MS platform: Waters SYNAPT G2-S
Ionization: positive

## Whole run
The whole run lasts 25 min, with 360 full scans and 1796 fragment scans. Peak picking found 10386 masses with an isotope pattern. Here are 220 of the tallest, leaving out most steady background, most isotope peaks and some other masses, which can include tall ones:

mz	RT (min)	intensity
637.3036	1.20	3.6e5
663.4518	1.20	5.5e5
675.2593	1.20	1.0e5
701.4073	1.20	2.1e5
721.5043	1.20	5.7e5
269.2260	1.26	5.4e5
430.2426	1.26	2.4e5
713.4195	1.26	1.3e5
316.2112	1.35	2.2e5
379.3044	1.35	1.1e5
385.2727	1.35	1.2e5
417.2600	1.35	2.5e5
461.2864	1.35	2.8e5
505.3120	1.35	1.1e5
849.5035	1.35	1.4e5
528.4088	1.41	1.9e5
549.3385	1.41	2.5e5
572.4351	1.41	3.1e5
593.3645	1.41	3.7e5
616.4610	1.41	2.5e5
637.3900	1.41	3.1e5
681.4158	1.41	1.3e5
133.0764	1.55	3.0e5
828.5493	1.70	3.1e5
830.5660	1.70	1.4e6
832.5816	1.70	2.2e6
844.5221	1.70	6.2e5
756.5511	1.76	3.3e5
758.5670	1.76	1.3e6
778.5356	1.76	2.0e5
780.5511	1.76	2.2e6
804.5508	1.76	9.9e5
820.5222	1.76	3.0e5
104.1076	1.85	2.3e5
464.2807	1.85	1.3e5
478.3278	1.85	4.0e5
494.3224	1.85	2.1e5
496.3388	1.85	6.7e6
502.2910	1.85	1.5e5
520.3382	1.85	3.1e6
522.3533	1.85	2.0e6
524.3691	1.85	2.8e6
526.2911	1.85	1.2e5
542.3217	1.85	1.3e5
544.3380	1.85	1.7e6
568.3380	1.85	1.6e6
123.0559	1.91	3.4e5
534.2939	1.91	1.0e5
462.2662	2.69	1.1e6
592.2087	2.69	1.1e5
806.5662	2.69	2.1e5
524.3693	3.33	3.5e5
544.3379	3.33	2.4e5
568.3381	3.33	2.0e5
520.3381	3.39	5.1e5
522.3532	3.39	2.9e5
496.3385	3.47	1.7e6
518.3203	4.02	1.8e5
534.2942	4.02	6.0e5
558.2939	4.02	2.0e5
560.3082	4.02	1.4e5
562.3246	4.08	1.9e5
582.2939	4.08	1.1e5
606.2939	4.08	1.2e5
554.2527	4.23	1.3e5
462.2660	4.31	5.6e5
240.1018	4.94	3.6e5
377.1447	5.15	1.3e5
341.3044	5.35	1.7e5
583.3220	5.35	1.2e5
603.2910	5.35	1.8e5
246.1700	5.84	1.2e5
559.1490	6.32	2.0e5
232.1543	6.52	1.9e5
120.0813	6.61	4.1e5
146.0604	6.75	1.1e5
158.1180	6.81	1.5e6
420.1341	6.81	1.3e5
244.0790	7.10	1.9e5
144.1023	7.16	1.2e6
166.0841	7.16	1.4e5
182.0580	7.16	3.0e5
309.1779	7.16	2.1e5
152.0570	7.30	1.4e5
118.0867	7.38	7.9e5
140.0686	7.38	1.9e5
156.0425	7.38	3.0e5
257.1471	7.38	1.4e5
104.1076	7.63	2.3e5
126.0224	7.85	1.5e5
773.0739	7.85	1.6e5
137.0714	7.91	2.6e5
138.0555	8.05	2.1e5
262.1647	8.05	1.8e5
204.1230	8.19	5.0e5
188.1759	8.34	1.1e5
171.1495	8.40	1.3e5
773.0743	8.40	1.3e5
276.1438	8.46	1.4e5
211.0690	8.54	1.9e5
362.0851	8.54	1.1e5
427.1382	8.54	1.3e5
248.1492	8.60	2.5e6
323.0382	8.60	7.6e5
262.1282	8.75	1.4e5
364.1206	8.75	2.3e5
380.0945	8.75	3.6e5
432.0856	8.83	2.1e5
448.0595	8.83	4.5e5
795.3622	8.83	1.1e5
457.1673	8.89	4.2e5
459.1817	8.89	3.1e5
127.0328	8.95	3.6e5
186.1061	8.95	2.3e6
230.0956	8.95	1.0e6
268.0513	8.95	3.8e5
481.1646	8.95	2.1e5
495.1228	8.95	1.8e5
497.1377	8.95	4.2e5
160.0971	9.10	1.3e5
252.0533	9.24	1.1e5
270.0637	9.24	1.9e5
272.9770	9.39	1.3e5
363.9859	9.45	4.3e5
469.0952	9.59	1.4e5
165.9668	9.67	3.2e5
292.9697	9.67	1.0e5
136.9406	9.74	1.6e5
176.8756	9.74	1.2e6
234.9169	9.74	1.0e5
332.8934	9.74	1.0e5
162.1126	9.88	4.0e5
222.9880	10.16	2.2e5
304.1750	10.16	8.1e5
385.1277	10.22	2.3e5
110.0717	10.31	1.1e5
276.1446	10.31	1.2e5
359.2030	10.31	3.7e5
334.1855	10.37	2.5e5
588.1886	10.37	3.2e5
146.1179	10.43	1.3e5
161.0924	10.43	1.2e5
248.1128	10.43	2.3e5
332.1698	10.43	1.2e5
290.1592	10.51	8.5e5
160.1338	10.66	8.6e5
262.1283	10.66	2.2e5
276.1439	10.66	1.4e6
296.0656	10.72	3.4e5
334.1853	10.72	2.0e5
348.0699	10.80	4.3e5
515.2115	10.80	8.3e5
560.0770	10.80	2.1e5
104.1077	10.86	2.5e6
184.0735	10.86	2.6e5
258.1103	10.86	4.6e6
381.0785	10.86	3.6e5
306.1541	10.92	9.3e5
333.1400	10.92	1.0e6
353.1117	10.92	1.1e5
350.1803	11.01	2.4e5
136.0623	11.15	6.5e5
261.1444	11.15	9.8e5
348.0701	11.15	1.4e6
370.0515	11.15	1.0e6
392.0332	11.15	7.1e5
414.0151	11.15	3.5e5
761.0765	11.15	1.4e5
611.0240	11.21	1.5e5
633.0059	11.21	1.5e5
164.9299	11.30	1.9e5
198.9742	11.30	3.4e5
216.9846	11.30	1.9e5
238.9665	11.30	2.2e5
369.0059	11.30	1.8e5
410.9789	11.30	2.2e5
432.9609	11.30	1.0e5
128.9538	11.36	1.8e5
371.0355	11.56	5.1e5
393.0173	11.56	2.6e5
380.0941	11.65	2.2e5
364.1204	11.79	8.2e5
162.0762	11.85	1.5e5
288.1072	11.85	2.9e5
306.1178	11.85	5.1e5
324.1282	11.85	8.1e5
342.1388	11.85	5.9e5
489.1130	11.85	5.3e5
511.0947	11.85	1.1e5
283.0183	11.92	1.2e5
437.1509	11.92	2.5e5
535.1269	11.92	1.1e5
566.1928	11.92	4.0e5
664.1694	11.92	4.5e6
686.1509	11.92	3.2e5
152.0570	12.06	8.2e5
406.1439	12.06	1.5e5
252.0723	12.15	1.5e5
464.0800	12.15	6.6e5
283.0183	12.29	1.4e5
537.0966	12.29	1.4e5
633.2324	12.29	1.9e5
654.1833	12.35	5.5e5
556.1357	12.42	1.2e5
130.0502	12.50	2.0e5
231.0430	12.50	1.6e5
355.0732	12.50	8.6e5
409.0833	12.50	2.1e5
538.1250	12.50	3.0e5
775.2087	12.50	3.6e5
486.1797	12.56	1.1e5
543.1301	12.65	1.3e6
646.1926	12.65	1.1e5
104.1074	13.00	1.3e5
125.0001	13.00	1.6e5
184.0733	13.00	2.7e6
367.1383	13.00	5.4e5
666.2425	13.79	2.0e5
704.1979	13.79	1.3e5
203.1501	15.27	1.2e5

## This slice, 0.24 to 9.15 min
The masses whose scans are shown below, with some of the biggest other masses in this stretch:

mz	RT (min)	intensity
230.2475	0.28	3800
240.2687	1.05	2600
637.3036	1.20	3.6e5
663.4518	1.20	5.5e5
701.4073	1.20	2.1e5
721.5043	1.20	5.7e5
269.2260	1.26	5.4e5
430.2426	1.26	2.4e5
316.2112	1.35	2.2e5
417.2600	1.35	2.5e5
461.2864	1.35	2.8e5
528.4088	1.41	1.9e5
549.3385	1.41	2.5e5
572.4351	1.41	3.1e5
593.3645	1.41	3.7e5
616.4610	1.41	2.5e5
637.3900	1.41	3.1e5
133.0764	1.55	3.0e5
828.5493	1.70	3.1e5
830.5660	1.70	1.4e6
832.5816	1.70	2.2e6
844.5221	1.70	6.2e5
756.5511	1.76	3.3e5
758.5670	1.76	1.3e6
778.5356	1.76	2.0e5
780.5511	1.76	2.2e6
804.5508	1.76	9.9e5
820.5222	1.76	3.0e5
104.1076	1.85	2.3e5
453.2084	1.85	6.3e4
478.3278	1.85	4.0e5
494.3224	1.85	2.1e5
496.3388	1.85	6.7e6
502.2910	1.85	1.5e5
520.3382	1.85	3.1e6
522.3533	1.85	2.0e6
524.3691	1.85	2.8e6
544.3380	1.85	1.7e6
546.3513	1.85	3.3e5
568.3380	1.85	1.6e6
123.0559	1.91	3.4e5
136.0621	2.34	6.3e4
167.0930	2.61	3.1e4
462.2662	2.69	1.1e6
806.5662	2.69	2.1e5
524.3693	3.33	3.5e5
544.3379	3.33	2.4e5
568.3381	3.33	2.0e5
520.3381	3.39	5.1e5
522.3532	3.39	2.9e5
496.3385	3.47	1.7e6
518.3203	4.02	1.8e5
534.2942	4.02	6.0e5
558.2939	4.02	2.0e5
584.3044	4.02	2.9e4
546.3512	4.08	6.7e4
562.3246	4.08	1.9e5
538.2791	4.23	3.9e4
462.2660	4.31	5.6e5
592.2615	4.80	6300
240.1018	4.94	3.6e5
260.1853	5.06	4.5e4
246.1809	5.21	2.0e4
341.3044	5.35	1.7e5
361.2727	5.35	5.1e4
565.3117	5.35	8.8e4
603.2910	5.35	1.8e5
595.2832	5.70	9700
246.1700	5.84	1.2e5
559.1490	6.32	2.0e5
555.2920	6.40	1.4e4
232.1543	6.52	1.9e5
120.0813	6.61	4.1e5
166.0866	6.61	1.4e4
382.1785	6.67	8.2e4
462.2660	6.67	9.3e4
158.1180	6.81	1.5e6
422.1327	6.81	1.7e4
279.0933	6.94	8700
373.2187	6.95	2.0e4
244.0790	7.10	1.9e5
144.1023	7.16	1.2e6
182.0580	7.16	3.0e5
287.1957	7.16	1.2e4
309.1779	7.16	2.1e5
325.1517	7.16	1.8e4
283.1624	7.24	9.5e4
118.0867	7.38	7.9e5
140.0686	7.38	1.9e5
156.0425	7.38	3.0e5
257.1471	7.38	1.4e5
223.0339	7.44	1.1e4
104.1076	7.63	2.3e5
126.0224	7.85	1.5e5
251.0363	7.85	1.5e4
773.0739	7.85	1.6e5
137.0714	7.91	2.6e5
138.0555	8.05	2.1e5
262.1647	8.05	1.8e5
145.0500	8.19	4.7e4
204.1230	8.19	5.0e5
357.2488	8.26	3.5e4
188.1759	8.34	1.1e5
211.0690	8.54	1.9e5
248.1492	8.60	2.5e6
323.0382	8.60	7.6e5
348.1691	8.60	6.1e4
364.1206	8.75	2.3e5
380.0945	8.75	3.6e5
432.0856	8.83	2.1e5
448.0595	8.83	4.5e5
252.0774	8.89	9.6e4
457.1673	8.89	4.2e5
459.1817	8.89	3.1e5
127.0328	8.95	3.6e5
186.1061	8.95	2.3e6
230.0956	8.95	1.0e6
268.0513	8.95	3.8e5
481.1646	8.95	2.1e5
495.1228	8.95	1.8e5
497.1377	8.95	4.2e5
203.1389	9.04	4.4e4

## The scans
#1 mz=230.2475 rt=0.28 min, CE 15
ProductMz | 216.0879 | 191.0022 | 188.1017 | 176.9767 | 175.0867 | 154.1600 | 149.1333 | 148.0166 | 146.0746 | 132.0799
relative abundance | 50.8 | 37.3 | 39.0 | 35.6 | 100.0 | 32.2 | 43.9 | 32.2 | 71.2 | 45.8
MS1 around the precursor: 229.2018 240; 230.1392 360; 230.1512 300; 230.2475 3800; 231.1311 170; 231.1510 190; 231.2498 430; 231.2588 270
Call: Tentative composition C14H32NO+. Much of the strong signal is not assigned to this ion.

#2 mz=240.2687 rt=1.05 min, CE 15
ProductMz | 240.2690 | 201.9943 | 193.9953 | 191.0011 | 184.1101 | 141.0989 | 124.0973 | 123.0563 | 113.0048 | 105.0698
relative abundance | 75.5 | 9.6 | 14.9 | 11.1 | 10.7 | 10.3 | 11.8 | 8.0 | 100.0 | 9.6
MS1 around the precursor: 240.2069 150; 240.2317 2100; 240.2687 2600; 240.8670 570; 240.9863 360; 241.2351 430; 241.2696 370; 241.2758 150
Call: Unassigned. The spectrum may be mixed.

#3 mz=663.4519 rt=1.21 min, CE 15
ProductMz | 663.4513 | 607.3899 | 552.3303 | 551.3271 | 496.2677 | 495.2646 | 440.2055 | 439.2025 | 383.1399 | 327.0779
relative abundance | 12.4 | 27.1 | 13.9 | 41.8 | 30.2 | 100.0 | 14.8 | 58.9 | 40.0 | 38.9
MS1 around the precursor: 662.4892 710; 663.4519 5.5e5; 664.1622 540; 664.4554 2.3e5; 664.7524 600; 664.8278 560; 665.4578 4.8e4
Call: The ion is C42H64O4P+. A better scan would help confirm this.

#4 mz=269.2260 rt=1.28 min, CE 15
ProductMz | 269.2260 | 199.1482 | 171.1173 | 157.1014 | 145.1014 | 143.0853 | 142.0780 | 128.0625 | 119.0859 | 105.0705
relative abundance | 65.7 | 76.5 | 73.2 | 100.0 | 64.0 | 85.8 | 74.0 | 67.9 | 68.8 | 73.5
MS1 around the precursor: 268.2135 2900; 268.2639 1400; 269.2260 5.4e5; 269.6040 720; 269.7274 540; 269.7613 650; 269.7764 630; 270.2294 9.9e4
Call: The ion is C20H29+. (p = 0.95).
Fragment ions:
269.2260 C20H29+ precursor
199.1482 C15H19+ (C5H10 lost)
171.1173 C13H15+ (C7H14 lost)
157.1014 C12H13+
145.1014 C11H13+
143.0853 C11H11+
142.0780 C11H10+•
128.0625 C10H8+•
119.0859 C9H11+
105.0705 C8H9+

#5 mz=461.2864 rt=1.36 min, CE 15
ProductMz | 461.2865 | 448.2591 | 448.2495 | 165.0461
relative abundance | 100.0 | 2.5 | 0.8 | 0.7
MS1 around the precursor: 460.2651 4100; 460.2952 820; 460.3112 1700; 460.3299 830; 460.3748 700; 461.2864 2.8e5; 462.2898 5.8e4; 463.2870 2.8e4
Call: Tentative composition C22H46KO7+. Another ion of the same compound would help confirm this.

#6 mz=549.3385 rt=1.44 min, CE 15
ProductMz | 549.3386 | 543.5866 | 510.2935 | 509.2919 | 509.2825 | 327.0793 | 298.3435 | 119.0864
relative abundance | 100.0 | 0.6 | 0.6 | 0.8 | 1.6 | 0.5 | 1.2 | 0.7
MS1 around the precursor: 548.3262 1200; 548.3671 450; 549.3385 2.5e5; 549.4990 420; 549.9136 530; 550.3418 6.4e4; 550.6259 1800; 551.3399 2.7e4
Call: Tentative composition C26H54KO9+. Another ion of the same compound would help confirm this.

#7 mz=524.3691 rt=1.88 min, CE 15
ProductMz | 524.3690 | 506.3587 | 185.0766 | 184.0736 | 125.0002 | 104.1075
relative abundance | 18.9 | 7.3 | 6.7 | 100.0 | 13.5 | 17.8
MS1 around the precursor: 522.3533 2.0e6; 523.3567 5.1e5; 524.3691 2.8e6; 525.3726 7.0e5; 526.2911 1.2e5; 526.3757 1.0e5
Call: Fragments are those of a lysophosphatidylcholine. Mass fits LPC 18:0, C26H54NO7P, as [M+H]+.
Fragment ions:
524.3690 C26H55NO7P+ precursor
184.0736 C5H15NO4P+
125.0002 C2H6O4P+
104.1075 C5H14NO+

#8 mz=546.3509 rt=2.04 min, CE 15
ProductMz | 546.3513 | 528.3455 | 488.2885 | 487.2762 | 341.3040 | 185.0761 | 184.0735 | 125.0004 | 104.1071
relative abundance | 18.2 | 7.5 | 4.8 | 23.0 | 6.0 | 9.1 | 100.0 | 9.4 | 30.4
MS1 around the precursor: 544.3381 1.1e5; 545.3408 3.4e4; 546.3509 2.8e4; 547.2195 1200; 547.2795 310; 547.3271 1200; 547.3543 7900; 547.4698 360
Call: Comes out with scan 7, and the two masses fit one molecule, C26H54NO7P, as [M+H]+ there and [M+Na]+ here. The ion is then C26H54NNaO7P+.
Fragment ions:
546.3513 C26H54NNaO7P+ precursor
528.3455 C26H52NNaO6P+ (H2O lost)
104.1071 C5H14NO+

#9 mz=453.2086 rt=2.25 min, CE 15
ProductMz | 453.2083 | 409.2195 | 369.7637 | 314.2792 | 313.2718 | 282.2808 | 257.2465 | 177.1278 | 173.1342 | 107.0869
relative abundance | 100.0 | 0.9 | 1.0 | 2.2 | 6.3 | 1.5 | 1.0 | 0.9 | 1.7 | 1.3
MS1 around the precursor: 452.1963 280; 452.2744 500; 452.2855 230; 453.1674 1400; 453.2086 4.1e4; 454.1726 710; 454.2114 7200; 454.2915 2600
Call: Unknown.

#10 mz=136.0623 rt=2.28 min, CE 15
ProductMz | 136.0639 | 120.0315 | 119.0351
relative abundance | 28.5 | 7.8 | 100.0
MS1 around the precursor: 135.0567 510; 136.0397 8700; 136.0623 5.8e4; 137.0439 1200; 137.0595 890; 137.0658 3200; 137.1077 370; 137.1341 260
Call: The ion is C5H6N5+. (p = 0.96).
Fragment ions:
119.0351 C5H3N4+ (NH3 lost)

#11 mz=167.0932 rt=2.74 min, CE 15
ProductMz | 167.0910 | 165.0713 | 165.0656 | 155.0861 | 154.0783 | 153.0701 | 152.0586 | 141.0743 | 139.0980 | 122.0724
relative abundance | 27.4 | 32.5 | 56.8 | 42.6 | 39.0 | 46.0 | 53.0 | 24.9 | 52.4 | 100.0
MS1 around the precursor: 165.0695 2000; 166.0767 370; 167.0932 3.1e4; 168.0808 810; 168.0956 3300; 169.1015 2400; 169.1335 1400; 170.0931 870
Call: Neutral losses: CO to 139.0980, CH3NO to 122.0724. Low-mass fragments fit 139.0980 C6H11N4+.

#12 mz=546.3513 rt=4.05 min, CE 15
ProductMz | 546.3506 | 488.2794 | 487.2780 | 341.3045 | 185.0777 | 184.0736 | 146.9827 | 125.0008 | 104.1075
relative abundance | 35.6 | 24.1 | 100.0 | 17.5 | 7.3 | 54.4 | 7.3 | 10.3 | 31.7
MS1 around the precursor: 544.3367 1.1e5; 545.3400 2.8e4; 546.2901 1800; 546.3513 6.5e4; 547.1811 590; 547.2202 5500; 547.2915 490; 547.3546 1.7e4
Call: The ion is C28H53NO7P+. A better scan would help confirm this.

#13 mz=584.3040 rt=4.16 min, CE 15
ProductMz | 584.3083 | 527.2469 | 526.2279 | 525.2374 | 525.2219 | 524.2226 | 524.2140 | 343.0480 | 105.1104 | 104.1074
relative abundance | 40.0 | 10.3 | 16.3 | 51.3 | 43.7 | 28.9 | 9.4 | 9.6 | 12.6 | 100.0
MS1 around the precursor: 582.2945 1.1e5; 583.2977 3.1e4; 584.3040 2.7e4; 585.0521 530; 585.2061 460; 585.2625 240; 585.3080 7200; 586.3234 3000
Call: Tentative composition C26H53KNNaO7P+. Another ion of the same compound would help confirm this. (p = 0.81).
Fragment ions:
584.3083 C26H53KNNaO7P+ precursor
525.2374 C23H44KNaO7P+ (C3H9N lost)
104.1074 C5H14NO+

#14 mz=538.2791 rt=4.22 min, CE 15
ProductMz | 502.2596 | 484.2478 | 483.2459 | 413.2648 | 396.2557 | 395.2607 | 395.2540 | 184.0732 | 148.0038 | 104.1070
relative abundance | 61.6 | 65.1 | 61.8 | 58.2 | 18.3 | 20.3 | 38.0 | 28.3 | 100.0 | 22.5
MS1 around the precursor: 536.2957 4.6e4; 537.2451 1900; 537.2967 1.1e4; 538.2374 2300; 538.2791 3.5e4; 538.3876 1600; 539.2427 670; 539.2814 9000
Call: [M+Na]+ of C26H45NO7S; a weak lead is Taurocholic acid, CC(CCC(=O)NCCS(=O)(=O)O)C1CCC2C3C(O)CC4CC(O)CCC4(C)C3CC(O)C12C or something close to it. (p = 0.66).
Fragment ions:
395.2607 C21H40NaO3S+
104.1070 C5H14NO+

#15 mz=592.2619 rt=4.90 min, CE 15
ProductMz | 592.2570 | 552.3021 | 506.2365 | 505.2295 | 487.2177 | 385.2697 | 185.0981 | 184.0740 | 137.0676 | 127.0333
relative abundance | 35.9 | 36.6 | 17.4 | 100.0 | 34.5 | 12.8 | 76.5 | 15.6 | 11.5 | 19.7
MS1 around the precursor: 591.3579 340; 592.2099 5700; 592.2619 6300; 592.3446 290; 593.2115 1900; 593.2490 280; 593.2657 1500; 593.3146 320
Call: Tentative composition C28H44NNaO9P+. Another ion of the same compound would help confirm this. The spectrum may be mixed.

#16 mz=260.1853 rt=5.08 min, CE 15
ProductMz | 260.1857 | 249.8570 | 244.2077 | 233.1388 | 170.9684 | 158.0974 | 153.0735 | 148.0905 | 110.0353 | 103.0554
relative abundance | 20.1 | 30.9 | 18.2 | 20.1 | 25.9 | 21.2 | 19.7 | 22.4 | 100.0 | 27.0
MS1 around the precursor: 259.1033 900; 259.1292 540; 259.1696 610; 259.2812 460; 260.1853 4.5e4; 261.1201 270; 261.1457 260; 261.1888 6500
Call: Not annotated.

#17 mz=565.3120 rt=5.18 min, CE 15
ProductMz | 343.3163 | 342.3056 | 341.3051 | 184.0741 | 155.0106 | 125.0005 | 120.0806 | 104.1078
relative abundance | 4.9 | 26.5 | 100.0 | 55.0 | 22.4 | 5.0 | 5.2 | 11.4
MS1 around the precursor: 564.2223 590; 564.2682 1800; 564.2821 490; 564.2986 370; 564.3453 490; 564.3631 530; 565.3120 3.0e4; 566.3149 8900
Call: Low-mass fragments fit 120.0806 C8H10N+, 104.1078 C5H14NO+.

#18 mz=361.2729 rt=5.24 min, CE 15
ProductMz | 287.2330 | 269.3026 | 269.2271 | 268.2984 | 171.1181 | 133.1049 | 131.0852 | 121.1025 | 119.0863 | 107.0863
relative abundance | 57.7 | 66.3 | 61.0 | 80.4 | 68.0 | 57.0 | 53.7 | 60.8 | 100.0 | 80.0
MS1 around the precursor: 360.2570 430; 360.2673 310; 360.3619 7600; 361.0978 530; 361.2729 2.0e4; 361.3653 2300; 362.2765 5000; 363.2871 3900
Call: The ion is C23H37O3+.

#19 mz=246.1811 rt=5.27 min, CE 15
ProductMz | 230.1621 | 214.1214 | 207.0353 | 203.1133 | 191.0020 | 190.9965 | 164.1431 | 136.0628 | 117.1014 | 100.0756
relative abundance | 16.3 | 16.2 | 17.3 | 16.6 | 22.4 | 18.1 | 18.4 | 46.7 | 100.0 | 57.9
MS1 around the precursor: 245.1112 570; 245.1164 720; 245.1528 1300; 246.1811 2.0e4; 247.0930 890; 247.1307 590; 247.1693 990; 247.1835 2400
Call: Low-mass fragments fit 164.1431 C11H18N+.

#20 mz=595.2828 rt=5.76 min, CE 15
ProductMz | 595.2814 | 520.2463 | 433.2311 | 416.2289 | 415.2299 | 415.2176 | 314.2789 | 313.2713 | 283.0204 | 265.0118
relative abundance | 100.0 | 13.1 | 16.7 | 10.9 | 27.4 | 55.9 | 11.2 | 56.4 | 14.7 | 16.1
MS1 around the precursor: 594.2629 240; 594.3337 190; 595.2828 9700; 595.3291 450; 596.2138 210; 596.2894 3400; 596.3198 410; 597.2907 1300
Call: Neutral losses: C6H10O5 to 433.2311.

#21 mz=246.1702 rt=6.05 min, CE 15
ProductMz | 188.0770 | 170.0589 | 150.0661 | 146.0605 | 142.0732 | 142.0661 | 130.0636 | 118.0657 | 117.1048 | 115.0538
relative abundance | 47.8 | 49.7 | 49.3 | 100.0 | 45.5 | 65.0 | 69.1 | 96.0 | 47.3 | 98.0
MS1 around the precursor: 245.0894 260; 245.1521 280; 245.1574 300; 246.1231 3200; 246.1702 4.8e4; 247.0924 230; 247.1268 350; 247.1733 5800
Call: Tentative composition C12H24NO4+. A better scan would help confirm this. Much of the strong signal is not assigned to this ion.

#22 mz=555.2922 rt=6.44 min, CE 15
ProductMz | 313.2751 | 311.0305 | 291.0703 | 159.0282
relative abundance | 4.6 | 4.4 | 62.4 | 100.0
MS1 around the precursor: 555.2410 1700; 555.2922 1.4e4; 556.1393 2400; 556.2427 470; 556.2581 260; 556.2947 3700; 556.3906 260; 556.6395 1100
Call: Formula candidates: C26H44N4O7P+, score 0.54. The first would be C26H43N4O7P as [M+H]+.

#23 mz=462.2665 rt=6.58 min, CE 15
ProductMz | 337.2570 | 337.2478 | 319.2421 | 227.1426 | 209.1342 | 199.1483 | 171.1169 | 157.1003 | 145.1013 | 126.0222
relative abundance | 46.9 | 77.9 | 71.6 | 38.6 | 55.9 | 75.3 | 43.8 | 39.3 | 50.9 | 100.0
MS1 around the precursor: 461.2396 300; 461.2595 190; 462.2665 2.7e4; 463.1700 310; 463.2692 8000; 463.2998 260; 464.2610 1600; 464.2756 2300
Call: Tentative composition C26H40NO4S+. (p = 0.64).
Fragment ions:
337.2570 C21H37OS+
319.2421 C24H31+
199.1483 C15H19+
171.1169 C13H15+
145.1013 C11H13+
126.0222 C2H8NO3S+

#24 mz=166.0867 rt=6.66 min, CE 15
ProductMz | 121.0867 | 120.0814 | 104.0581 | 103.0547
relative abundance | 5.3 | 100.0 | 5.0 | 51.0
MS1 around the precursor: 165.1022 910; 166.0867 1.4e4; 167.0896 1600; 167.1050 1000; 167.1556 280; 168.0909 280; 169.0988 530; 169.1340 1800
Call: [M+H]+ of C9H11NO2; probably Phenylalanine, NC(Cc1ccccc1)C(=O)O or a near isomer. (p = 0.73).
Fragment ions:
120.0814 C8H10N+ (CH2O2 lost)
103.0547 C8H7+ (CH5NO2 lost)
Ranked candidates for C9H11NO2 [M+H]+:
0.46 Phenylalanine, NC(Cc1ccccc1)C(=O)O
0.54 none of these

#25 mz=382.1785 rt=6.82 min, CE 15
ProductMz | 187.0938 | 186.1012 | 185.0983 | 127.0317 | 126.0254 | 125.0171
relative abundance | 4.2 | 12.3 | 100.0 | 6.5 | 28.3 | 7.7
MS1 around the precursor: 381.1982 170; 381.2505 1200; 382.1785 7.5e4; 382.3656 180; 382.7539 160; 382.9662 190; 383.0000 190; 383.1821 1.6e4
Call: Formula candidates: C18H28N3O4S+, score 0.62. The first would be C18H27N3O4S as [M+H]+.

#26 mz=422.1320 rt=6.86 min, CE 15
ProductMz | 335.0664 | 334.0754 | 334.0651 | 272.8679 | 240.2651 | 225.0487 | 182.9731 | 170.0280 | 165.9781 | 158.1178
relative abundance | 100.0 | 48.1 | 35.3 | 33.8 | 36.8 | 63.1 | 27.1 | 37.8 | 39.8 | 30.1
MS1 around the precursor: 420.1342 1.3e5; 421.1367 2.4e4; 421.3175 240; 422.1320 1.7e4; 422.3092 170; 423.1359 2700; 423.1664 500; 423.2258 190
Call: Low-mass fragments fit 158.1178 C8H16NO2+.

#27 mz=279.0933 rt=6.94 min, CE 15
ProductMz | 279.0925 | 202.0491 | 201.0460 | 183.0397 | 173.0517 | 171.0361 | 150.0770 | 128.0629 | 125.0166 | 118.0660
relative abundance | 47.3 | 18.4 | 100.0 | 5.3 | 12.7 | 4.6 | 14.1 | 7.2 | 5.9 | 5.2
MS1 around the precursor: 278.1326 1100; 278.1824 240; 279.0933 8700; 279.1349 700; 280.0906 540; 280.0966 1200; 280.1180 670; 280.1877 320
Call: [M+H]+ of C18H15OP; best candidate, uncertain: Triphenylphosphine oxide, O=P(c1ccccc1)(c1ccccc1)c1ccccc1. (p = 0.54). Likely class: Benzene and substituted derivatives. A better scan would help confirm this.
Fragment ions:
279.0925 C18H16OP+ precursor
201.0460 C12H10OP+ (C6H6 lost)
Ranked candidates for C18H15OP [M+H]+:
0.54 Triphenylphosphine oxide, O=P(c1ccccc1)(c1ccccc1)c1ccccc1
0.46 none of these

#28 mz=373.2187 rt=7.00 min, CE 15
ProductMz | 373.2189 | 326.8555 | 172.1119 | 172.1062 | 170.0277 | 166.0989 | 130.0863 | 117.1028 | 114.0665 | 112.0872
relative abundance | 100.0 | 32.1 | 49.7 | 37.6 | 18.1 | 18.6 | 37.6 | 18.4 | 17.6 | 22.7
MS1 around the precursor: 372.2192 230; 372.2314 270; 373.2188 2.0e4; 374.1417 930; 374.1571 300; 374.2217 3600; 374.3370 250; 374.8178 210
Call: Low-mass fragments fit 172.1119 C12H14N+, 117.1028 C5H13N2O+, 114.0665 C4H8N3O+, 112.0872 C5H10N3+.

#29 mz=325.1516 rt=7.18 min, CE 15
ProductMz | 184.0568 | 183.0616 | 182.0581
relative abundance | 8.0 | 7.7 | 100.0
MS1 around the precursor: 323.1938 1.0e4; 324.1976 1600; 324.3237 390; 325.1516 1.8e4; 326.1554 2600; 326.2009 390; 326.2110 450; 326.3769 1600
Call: Tentative composition C14H26KN2O4+. Another ion of the same compound would help confirm this. (p = 0.78).
Fragment ions:
182.0581 C7H13KNO2+

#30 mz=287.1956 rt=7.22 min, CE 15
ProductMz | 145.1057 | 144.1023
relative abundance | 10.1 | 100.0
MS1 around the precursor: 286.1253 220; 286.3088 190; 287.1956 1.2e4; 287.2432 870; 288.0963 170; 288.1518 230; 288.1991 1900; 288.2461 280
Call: Comes out with scan 29, and the two masses fit one molecule, C14H26N2O4, as [M+K]+ there and [M+H]+ here. So this ion is probably C14H27N2O4+.
Fragment ions:
144.1023 C7H14NO2+

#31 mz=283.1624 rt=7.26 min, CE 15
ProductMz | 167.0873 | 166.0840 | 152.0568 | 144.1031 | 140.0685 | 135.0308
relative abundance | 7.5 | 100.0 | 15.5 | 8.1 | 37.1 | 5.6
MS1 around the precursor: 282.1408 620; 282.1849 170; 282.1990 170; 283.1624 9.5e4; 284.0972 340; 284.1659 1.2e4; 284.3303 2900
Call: Formula candidates: C12H24N2NaO4+, score 0.14.

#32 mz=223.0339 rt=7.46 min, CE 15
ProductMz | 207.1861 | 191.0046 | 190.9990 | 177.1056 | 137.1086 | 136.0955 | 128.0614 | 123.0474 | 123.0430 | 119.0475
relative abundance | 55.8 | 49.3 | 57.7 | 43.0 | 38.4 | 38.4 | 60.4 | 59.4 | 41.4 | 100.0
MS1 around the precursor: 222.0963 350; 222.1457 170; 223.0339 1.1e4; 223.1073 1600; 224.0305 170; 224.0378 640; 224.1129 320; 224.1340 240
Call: Unassigned.

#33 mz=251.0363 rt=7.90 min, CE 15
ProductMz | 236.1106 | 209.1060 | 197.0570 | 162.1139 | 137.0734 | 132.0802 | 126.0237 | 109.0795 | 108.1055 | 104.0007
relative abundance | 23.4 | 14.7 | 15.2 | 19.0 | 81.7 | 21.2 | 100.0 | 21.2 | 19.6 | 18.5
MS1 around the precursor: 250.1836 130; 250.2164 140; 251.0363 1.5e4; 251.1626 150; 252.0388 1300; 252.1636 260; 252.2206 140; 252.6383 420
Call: Tentative composition C4H15N2O6S2+. Another ion of the same compound would help confirm this. Much of the strong signal is not assigned to this ion.

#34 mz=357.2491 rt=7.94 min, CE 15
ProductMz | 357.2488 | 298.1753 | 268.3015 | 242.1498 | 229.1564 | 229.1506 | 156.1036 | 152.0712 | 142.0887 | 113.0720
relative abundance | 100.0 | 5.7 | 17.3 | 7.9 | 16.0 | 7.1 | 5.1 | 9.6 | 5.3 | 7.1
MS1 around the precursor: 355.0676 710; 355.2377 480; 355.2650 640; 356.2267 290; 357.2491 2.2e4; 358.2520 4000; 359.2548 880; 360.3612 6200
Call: Low-mass fragments fit 152.0712 C8H10NO2+, 113.0720 C5H9N2O+.

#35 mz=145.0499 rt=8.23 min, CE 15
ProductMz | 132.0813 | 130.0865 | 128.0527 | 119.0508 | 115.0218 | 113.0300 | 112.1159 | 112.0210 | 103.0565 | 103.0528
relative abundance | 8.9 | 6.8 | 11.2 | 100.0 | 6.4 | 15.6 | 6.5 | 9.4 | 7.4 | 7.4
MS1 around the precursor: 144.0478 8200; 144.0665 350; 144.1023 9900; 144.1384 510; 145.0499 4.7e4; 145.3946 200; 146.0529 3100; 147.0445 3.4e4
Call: No annotation.

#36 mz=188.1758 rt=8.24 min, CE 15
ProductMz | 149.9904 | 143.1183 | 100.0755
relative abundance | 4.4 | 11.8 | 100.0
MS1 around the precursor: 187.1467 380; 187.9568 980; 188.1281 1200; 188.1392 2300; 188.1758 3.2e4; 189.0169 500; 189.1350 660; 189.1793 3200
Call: Likely formula C9H21N3O ([M+H]+, ion C9H22N3O+). A better scan would help confirm this. (p = 0.84).
Fragment ions:
143.1183 C7H15N2O+ (C2H7N lost)
100.0755 C5H10NO+ (C4H12N2 lost)

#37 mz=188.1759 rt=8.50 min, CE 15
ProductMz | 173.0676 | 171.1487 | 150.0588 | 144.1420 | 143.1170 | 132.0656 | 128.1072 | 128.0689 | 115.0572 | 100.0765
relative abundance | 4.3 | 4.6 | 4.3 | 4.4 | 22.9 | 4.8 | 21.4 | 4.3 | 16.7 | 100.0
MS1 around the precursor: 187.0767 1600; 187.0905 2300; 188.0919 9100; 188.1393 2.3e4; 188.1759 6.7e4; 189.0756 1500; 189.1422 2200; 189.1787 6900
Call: Likely formula C9H21N3O ([M+H]+, ion C9H22N3O+). A better scan would help confirm this. (p = 0.79).
Fragment ions:
171.1487 C9H19N2O+ (NH3 lost)
128.1072 C7H14NO+ (C2H8N2 lost)
100.0765 C5H10NO+ (C4H12N2 lost)

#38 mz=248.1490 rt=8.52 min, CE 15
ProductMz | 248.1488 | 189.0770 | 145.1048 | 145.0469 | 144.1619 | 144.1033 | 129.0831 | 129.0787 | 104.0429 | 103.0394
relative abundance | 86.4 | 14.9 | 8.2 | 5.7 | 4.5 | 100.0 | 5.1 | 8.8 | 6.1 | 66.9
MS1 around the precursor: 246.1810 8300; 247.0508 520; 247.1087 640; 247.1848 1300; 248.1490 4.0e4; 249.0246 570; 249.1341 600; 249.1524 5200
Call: Tentative composition C11H22NO5+. A better scan would help confirm this.

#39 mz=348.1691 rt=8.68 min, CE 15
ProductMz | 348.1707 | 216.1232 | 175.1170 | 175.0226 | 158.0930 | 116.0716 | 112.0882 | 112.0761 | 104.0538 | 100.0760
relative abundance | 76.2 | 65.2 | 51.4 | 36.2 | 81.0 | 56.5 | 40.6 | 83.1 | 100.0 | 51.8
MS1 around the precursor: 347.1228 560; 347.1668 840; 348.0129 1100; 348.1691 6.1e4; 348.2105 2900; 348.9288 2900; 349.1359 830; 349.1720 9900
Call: Low-mass fragments fit 158.0930 C6H12N3O2+, 116.0716 C5H10NO2+, 112.0761 C6H10NO+, 100.0760 C5H10NO+.

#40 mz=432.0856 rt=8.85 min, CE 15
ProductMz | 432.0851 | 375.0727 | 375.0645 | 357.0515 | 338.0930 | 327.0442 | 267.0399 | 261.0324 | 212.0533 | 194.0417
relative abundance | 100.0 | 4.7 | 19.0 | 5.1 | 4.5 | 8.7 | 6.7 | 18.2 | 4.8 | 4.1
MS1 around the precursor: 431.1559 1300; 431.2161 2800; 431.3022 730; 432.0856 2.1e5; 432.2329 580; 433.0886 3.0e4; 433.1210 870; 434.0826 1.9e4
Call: Unknown.

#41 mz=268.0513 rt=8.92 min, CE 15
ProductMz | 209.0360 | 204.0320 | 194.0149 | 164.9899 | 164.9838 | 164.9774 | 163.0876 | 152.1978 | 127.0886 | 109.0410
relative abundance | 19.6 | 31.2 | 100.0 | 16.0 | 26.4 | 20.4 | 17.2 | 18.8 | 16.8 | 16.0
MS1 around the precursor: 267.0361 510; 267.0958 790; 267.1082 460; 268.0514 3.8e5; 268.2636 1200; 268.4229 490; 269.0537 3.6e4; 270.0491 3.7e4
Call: Tentative composition C9H15KN3O2S+. Another ion of the same compound would help confirm this.

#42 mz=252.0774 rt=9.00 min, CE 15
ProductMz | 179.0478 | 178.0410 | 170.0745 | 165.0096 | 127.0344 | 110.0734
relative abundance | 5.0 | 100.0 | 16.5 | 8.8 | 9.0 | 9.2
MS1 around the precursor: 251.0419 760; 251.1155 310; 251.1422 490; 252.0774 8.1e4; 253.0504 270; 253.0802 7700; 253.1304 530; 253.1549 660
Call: Appears at about the same time as scan 41, and the two masses fit one molecule, C9H15N3O2S, as [M+K]+ there and [M+Na]+ here. [M+Na]+ of C9H15N3O2S; best candidate, uncertain: Ergothioneine, C[N+](C)(C)C(Cc1cnc([S-])[nH]1)C(=O)O. Another ion of the same compound would help confirm this. (p = 0.69).
Fragment ions:
178.0410 C6H9N3NaS+ (C3H6O2 lost)
170.0745 C7H12N3S+ (C2H3NaO2 lost)
165.0096 C5H6N2NaOS+ (C4H9NO lost)

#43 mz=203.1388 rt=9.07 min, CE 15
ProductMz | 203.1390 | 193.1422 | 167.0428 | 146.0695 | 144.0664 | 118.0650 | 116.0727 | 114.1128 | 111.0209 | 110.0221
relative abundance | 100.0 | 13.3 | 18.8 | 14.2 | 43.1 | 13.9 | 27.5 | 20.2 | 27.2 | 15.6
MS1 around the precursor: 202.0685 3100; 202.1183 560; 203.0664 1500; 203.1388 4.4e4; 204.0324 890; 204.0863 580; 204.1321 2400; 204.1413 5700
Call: Neutral losses: C3H9N to 144.0664. Low-mass fragments fit 144.0664 C6H10NO3+.

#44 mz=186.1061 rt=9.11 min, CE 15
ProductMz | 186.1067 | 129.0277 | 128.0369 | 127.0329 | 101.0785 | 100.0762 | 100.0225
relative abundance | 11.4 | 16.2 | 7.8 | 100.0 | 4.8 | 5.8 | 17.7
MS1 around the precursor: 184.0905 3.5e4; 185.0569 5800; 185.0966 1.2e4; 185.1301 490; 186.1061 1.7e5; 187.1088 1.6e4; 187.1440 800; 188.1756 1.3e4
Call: Tentative composition C8H16N3S+. The call may need more than this one scan. (p = 0.54).
Fragment ions:
186.1067 C8H16N3S+ precursor
127.0329 C5H7N2S+ (C3H9N lost)
100.0225 C4H6NS+ (C4H10N2 lost)

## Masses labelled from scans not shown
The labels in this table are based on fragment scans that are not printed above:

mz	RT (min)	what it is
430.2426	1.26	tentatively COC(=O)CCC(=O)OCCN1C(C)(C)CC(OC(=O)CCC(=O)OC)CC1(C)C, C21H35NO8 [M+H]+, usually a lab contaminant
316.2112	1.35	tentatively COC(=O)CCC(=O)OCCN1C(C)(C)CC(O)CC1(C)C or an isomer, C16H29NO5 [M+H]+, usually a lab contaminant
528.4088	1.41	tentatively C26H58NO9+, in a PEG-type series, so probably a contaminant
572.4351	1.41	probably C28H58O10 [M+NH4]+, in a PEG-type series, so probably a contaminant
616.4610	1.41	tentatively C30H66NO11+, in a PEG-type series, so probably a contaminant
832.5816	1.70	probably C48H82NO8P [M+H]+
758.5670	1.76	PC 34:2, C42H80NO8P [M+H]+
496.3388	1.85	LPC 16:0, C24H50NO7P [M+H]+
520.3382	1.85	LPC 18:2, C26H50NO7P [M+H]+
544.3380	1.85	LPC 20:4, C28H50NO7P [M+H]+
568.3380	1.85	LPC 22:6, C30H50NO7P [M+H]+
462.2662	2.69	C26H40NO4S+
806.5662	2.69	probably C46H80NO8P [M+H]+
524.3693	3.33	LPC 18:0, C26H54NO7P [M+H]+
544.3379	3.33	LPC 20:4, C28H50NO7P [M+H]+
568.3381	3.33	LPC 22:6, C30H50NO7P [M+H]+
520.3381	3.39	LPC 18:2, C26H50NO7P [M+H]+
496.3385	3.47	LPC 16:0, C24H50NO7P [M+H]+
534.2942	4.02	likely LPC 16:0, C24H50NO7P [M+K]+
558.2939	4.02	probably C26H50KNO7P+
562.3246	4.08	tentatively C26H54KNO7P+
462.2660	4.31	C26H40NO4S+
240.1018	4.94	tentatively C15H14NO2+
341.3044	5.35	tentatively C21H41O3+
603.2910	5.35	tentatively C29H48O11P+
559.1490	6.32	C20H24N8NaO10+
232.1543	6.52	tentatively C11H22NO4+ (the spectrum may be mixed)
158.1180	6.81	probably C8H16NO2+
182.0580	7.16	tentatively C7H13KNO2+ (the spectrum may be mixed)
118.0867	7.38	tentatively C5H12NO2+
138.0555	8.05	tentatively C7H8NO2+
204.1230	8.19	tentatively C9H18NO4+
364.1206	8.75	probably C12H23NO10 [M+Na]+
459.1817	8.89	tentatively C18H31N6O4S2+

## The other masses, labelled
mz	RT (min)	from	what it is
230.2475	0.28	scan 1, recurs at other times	tentatively C14H32NO+ (the spectrum may be mixed) (perhaps background, or a peak's tail)
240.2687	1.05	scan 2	unknown
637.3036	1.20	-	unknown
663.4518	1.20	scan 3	probably C42H64O4P+
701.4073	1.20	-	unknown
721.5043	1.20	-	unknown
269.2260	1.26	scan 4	C20H29+
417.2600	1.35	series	likely a PEG-type polymer or detergent, one of a series 44.026 Da apart in neutral mass
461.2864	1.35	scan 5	tentatively C22H46KO7+, in a PEG-type series, so probably a contaminant
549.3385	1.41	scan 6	tentatively C26H54KO9+, in a PEG-type series, so probably a contaminant
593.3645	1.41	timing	probably [M+K]+ of the molecule that gives 572.4351 (C28H58O10), in a PEG-type series, so probably a contaminant
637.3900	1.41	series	likely a PEG-type polymer or detergent, one of a series 44.026 Da apart in neutral mass
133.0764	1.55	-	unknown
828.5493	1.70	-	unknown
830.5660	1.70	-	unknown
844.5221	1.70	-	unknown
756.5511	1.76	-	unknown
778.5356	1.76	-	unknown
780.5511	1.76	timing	probably [M+Na]+ of the molecule that gives 758.5670 (PC 34:2)
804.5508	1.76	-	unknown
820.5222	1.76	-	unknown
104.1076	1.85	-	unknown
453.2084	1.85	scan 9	unknown
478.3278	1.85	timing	probably [M+H-H2O]+ of the molecule that gives 496.3388 (LPC 16:0)
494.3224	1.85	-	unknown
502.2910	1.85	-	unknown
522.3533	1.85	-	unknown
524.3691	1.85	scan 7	LPC 18:0, C26H54NO7P [M+H]+
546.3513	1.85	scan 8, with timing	probably [M+Na]+ of the molecule that gives 524.3691 (LPC 18:0)
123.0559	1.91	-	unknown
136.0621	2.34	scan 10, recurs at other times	C5H6N5+ (perhaps background, or a peak's tail)
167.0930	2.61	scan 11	unknown
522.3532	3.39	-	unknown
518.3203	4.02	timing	probably [M+Na]+ of the molecule that gives 534.2942 (likely LPC 16:0)
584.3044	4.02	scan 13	tentatively C26H53KNNaO7P+
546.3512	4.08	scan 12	probably C28H53NO7P+
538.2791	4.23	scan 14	tentatively Taurocholic acid or an isomer, C26H45NO7S [M+Na]+
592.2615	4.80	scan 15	tentatively C28H44NNaO9P+ (the spectrum may be mixed)
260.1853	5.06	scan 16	unknown
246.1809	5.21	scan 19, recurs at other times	unknown (perhaps background, or a peak's tail)
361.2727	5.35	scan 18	probably C23H37O3+
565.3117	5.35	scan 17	unknown
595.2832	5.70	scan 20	unknown
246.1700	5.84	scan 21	tentatively C12H24NO4+ (the spectrum may be mixed)
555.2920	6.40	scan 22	unknown
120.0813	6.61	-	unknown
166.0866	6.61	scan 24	likely Phenylalanine or an isomer, C9H11NO2 [M+H]+
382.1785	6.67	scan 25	unknown
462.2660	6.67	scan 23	tentatively C26H40NO4S+
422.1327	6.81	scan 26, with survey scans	probably an isotope peak of 420.1341
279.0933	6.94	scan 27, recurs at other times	tentatively Triphenylphosphine oxide, C18H15OP [M+H]+, usually a lab contaminant (perhaps background, or a peak's tail)
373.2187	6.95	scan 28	unknown
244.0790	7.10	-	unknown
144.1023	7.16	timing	probably [M+H]+ of the molecule that gives 182.0580 (tentatively C7H13NO2)
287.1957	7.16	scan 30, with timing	probably [M+H]+ of the molecule that gives 325.1517 (tentatively C14H26N2O4)
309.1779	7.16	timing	probably [M+Na]+ of the molecule that gives 325.1517 (tentatively C14H26N2O4)
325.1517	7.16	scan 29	tentatively C14H26KN2O4+, which with 287.1957 and 309.1779 fits [M+K]+ of C14H26N2O4
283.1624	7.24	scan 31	unknown
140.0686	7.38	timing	probably [M+Na]+ of the molecule that gives 118.0867 (tentatively C5H11NO2)
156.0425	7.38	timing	probably [M+K]+ of the molecule that gives 118.0867 (tentatively C5H11NO2)
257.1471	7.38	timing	probably [2M+Na]+ of the molecule that gives 118.0867 (tentatively C5H11NO2)
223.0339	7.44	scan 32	unknown
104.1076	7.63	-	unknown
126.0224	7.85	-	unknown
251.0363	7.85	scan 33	tentatively C4H15N2O6S2+ (the spectrum may be mixed)
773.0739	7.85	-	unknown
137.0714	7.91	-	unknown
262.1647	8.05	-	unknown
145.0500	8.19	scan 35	unknown
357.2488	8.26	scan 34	unknown
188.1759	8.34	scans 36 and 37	probably C9H21N3O [M+H]+
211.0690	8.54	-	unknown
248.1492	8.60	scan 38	tentatively C11H22NO5+
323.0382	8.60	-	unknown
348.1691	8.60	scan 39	unknown
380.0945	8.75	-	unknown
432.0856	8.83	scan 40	unknown
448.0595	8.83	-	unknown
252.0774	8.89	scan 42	tentatively Ergothioneine, C9H15N3O2S [M+Na]+
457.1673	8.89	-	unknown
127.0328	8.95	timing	probably an in-source fragment of the molecule that gives 186.1061 (tentatively C8H16N3S+)
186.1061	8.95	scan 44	tentatively C8H16N3S+
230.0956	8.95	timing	probably [M+H]+ of the molecule that gives 252.0774 (tentatively Ergothioneine)
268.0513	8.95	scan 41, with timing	probably [M+K]+ of the molecule that gives 252.0774 (tentatively Ergothioneine)
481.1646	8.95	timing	probably [2M+Na]+ of the molecule that gives 252.0774 (tentatively Ergothioneine)
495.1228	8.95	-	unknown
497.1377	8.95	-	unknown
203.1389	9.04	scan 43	unknown

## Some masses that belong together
- At 1.41 min, 2 masses probably come from one molecule, C28H58O10, in a PEG-type series, so probably a contaminant: 572.4351 [M+NH4]+ and 593.3645 [M+K]+.
- At 1.76 min, 2 masses probably come from one molecule, PC 34:2 (C42H80NO8P): 758.5670 [M+H]+ and 780.5511 [M+Na]+.
- At 1.85 min, 2 masses probably come from one molecule, LPC 18:0 (C26H54NO7P): 524.3691 [M+H]+ and 546.3513 [M+Na]+.
- At 1.85 min, 2 masses probably come from one molecule, LPC 16:0 (C24H50NO7P): 496.3388 [M+H]+ and 478.3278 [M+H-H2O]+.
- At 4.02 min, 2 masses probably come from one molecule, likely LPC 16:0 (C24H50NO7P): 534.2942 [M+K]+ and 518.3203 [M+Na]+.
- At 7.16 min, 3 masses probably come from one molecule, C14H26N2O4: 325.1517 [M+K]+, 287.1957 [M+H]+ and 309.1779 [M+Na]+.
- At 7.16 min, 2 masses probably come from one molecule, C7H13NO2: 182.0580 [M+K]+ and 144.1023 [M+H]+.
- At 7.38 min, 4 masses probably come from one molecule, C5H11NO2: 118.0867 [M+H]+, 140.0686 [M+Na]+, 156.0425 [M+K]+ and 257.1471 [2M+Na]+.
- At 8.89 min, 4 masses probably come from one molecule, tentatively Ergothioneine (C9H15N3O2S): 252.0774 [M+Na]+, 230.0956 [M+H]+, 268.0513 [M+K]+ and 481.1646 [2M+Na]+.